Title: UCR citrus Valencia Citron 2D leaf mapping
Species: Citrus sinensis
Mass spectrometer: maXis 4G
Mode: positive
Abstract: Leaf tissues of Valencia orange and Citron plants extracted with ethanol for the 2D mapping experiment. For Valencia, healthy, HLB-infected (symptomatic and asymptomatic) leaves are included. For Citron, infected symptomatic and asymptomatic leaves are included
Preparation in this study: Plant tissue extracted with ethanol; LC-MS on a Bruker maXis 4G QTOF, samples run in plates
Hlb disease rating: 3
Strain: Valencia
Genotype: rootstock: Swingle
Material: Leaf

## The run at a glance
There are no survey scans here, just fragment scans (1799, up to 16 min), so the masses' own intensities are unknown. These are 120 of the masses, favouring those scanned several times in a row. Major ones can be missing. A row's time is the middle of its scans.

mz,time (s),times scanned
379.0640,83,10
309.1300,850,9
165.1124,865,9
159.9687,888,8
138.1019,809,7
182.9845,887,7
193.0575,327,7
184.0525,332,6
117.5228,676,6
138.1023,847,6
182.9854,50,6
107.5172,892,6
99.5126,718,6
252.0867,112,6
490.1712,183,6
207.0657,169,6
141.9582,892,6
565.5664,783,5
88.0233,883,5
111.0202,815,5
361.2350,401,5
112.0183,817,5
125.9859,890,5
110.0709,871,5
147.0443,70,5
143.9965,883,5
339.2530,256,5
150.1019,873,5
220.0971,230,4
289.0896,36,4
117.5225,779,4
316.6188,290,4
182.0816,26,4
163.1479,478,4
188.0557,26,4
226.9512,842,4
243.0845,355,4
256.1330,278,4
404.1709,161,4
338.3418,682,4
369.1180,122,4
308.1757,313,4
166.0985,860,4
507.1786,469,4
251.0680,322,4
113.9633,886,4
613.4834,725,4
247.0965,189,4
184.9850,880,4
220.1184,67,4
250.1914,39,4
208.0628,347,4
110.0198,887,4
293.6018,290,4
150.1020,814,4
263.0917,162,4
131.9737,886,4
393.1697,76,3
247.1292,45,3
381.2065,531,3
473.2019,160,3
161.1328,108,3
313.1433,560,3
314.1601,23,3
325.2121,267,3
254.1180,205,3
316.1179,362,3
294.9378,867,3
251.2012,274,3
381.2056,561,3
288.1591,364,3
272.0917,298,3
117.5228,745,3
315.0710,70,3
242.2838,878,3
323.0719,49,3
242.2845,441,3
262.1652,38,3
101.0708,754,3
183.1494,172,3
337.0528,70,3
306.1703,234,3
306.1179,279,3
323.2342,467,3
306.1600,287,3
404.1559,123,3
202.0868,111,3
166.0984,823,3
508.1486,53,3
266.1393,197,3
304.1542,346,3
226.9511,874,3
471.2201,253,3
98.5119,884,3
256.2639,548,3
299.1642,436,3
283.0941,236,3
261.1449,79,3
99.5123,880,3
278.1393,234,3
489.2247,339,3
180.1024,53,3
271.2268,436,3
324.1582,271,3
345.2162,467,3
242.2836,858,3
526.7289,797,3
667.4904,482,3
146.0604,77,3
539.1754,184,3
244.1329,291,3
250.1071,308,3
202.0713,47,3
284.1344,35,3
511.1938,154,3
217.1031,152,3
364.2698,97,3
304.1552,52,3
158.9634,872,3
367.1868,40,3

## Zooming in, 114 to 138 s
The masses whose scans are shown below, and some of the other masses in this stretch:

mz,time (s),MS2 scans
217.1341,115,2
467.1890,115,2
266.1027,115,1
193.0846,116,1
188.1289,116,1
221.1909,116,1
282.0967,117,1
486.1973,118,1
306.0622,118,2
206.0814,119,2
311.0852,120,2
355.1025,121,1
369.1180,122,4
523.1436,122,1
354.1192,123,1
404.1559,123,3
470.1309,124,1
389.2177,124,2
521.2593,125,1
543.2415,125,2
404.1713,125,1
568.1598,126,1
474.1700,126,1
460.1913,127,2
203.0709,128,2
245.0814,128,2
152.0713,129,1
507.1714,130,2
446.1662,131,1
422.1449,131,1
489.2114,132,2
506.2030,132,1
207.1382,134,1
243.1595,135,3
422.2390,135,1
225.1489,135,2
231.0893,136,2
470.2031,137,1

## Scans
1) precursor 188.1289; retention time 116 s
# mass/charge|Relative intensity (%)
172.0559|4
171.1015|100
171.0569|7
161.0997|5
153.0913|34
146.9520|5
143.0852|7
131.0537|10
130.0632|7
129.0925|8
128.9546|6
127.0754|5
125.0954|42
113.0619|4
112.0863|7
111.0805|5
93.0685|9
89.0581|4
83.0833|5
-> Fragment formulas: 171.1015 C9H15O3+, 153.0913 C9H13O2+, 129.0925 C7H13O2+, 125.0954 C8H13O+, 111.0805 C7H11O+, 93.0685 C7H9+. The ion is C9H18NO3+.

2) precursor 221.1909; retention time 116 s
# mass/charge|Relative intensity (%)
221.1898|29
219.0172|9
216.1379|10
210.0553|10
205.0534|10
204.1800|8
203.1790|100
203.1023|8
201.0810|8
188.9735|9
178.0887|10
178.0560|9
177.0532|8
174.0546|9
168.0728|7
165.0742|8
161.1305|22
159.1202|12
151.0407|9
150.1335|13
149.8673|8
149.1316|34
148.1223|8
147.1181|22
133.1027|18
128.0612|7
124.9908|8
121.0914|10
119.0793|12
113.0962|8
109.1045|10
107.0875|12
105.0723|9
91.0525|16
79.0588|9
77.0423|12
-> Assigned product ions: 203.1790 C15H23+, 149.1316 C11H17+, 147.1181 C11H15+, 133.1027 C10H13+. The ion is C15H25O+.

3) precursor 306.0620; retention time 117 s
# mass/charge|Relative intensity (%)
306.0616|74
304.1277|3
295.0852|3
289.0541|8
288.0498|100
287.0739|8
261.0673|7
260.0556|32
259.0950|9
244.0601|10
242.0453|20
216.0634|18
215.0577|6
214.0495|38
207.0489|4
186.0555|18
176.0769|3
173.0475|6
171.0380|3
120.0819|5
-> Assigned product ions: 288.0498 C14H10NO6+, 214.0495 C12H8NO3+. C14H12NO7+; most likely C14H11NO7 as [M+H]+. No structure assigned.
Ranked candidates for C14H11NO7 [M+H]+:
2-[(8-methoxy-2-oxochromen-3-yl)amino]but-2-enedioic acid, COc1cccc2cc(NC(=CC(=O)O)C(=O)O)c(=O)oc12 (0.08)
2-[(6-methoxy-2-oxochromen-3-yl)amino]but-2-enedioic acid, COc1ccc2oc(=O)c(NC(=CC(=O)O)C(=O)O)cc2c1 (0.03)
something else (0.89)

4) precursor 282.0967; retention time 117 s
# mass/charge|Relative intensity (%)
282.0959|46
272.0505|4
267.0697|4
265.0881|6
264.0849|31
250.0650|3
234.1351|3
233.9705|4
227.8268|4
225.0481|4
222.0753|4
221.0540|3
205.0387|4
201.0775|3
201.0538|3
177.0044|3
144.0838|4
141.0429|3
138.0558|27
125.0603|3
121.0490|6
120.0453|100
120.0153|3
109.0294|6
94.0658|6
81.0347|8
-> The ion is C13H16NO6+.

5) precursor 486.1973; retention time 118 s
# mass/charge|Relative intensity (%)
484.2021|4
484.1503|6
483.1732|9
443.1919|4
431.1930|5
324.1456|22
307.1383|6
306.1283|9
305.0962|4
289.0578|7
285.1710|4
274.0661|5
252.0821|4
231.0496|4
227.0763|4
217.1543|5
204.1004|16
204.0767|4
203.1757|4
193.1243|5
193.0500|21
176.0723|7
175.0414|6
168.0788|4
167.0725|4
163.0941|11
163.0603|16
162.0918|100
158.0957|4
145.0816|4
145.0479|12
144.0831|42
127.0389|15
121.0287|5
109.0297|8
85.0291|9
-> Fragment formulas: 324.1456 C16H22NO6+, 204.1004 C12H14NO2+, 193.0500 C10H9O4+, 162.0918 C10H12NO+. Ion formula probably C22H32NO11+.

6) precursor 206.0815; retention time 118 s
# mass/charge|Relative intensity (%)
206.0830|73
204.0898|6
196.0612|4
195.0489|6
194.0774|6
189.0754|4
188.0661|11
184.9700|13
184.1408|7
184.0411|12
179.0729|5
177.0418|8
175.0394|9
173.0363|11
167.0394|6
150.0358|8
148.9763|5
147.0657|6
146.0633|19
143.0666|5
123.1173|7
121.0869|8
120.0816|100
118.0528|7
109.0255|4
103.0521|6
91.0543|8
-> C11H12NO3+; most likely C11H11NO3 as [M+H]+. No structure assigned. This scan alone may not settle the call.

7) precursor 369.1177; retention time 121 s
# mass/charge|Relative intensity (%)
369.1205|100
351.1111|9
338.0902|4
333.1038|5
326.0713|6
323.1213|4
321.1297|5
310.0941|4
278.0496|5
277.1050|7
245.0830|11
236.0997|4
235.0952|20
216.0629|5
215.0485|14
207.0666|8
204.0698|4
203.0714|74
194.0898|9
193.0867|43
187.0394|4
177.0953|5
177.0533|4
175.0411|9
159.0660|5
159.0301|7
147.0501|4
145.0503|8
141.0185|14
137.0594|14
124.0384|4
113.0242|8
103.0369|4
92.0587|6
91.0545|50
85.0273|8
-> Assigned ions: 203.0714 C12H11O3+, 193.0867 C11H13O3+, 91.0545 C7H7+. The ion is C17H21O9+.

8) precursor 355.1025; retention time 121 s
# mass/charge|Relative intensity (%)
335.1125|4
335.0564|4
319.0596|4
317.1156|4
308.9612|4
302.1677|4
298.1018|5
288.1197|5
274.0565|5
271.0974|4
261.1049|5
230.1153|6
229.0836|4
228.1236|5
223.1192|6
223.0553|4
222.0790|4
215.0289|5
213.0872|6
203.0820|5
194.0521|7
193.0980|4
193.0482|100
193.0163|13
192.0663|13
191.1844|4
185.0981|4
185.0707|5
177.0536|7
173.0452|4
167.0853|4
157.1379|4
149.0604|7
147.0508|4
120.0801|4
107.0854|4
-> C16H19O9+; most likely C16H18O9 as [M+H]+. No structure assigned. This scan alone may not settle the call.
Ranked candidates for C16H18O9 [M+H]+:
Scopolin, COc1cc2ccc(=O)oc2cc1OC1OC(CO)C(O)C(O)C1O (0.09)
Magnolioside, COc1cc2oc(=O)ccc2cc1OC1OC(CO)C(O)C(O)C1O (0.03)
something else (0.88)

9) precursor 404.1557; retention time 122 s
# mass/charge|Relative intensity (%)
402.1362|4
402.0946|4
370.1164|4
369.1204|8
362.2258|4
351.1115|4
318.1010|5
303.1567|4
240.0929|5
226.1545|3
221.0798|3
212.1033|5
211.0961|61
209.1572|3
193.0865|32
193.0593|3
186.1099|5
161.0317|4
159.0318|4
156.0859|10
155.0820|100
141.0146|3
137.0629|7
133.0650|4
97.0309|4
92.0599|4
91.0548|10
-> The ion is C17H26NO10+. This scan alone may not settle the call.

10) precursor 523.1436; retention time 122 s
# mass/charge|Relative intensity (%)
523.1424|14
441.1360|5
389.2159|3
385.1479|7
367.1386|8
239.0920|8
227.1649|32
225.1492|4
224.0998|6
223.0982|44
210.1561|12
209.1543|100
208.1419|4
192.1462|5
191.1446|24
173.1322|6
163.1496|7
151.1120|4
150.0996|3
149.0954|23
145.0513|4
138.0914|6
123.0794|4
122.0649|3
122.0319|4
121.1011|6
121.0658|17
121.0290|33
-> Ion formula probably C22H28NaO13+. Another ion of the same compound would help confirm this.

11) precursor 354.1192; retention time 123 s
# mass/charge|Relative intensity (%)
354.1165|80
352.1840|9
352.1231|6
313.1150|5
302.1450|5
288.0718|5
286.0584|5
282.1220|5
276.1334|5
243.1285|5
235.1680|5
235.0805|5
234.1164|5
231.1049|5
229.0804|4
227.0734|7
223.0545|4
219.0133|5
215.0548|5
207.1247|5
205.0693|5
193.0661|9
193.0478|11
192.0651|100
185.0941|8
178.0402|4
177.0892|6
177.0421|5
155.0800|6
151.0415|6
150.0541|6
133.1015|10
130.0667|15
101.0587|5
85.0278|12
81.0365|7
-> C16H20NO8+; most likely C16H19NO8 as [M+H]+. No structure assigned. This scan alone may not settle the call.

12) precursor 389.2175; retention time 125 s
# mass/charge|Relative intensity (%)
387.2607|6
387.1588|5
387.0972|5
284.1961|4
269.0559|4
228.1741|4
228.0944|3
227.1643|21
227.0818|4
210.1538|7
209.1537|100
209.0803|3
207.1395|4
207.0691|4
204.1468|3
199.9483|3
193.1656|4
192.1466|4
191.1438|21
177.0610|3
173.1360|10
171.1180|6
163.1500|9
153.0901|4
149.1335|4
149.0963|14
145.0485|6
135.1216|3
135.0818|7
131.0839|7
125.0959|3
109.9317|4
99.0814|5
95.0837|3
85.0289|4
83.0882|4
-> Fragments: 227.1643 C13H23O3+, 209.1537 C13H21O2+, 191.1438 C13H19O+, 149.0963 C10H13O+. C19H33O8+; most likely C19H32O8 as [M+H]+. No structure assigned.

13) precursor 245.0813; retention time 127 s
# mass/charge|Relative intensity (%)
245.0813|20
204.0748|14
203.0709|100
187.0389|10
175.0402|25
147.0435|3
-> Peaks explained: 203.0709 C12H11O3+, 187.0389 C11H7O3+, 175.0402 C10H7O3+. The ion is C14H13O4+. Likely class: Coumarins and derivatives. Possibly formed in the source.

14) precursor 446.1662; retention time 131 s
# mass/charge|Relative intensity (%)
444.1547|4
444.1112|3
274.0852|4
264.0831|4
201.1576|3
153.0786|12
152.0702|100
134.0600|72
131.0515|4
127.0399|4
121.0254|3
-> Fragment formulas: 152.0702 C8H10NO2+, 134.0600 C8H8NO+, 127.0399 C6H7O3+. C19H28NO11+; most likely C19H27NO11 as [M+H]+. No structure assigned.
Ranked candidates for C19H27NO11 [M+H]+:
Lucuminamide, NC(=O)C(OC1OC(COC2OCC(O)C(O)C2O)C(O)C(O)C1O)c1ccccc1 (0.07)
CNc1ccccc1C(=O)OC1OC(COC2OCC(O)C(O)C2O)C(O)C(O)C1O (in silico) (0.05)
CNc1ccccc1C(=O)OC1OC(COC2OCC(O)(CO)C2O)C(O)C(O)C1O (in silico) (0.03)
something else (0.85)

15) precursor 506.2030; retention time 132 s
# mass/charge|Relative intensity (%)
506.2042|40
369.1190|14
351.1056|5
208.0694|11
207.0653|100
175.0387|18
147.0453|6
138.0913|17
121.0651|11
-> Fragment formulas: 369.1190 C17H21O9+, 207.0653 C11H11O4+, 175.0387 C10H7O3+, 138.0913 C8H12NO+. C25H32NO10+; most likely C25H31NO10 as [M+H]+. No structure assigned.
Ranked candidates for C25H31NO10 [M+H]+:
COc1cc(C=CC(=O)OCC2OC(Oc3ccc(CCN)cc3)C(O)C(O)C2O)cc(OC)c1O (in silico) (0.19)
something else (0.81)

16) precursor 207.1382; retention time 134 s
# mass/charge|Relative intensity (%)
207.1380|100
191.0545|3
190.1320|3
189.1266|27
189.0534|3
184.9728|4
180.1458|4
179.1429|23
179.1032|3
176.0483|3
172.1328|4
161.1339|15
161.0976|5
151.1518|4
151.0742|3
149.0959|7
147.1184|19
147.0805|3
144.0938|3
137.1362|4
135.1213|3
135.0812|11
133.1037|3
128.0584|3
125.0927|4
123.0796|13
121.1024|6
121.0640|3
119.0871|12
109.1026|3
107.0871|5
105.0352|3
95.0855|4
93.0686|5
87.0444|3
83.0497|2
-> Fragment formulas: 189.1266 C13H17O+, 179.1429 C12H19O+, 161.1339 C12H17+, 147.1184 C11H15+, 123.0796 C8H11O+, 119.0871 C9H11+. The ion is C13H19O2+. Possibly formed in the source.

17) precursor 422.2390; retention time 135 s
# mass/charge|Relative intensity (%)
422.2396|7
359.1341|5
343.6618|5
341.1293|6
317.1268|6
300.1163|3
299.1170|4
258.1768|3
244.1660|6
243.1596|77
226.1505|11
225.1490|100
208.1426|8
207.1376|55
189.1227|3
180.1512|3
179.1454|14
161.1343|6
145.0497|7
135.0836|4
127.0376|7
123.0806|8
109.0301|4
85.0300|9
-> Fragments: 243.1596 C13H23O4+, 225.1490 C13H21O3+, 207.1376 C13H19O2+. C19H36NO9+; most likely C19H32O9 as [M+NH4]+. No structure assigned.

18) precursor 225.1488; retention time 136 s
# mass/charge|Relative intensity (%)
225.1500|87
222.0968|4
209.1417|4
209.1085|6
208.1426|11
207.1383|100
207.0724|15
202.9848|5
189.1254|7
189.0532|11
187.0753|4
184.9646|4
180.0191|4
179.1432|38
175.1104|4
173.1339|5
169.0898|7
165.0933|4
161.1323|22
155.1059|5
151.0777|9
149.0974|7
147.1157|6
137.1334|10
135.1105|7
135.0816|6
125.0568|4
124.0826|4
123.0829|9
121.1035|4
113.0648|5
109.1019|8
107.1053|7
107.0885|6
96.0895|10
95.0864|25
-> Peaks explained: 207.1383 C13H19O2+, 179.1432 C12H19O+, 95.0864 C7H11+. The ion is C13H21O3+. Possibly formed in the source.

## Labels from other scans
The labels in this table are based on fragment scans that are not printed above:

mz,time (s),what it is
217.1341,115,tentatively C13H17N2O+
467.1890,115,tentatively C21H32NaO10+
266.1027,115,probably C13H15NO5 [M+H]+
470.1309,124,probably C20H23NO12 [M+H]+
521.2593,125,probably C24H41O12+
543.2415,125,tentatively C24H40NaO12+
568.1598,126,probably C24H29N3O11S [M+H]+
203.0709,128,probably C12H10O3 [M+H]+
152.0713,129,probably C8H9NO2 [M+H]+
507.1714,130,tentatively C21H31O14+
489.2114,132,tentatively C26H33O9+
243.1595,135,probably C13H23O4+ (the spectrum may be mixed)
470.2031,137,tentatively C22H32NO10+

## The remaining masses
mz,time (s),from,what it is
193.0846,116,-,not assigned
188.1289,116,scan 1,C9H18NO3+
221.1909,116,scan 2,C15H25O+
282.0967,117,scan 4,C13H16NO6+
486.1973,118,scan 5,tentatively C22H32NO11+
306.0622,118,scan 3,probably C14H11NO7 [M+H]+
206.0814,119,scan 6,probably C11H11NO3 [M+H]+
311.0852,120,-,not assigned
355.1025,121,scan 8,probably C16H18O9 [M+H]+
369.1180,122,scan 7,C17H21O9+
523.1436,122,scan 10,tentatively C22H28NaO13+
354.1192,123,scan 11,probably C16H19NO8 [M+H]+
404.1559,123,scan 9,probably C17H26NO10+
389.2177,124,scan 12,probably C19H32O8 [M+H]+
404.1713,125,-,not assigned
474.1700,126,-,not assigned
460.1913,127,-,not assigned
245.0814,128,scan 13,C14H13O4+
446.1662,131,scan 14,probably C19H27NO11 [M+H]+
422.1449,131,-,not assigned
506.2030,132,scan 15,probably C25H31NO10 [M+H]+
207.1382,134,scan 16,C13H19O2+
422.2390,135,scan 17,probably C19H32O9 [M+NH4]+
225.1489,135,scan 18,C13H21O3+
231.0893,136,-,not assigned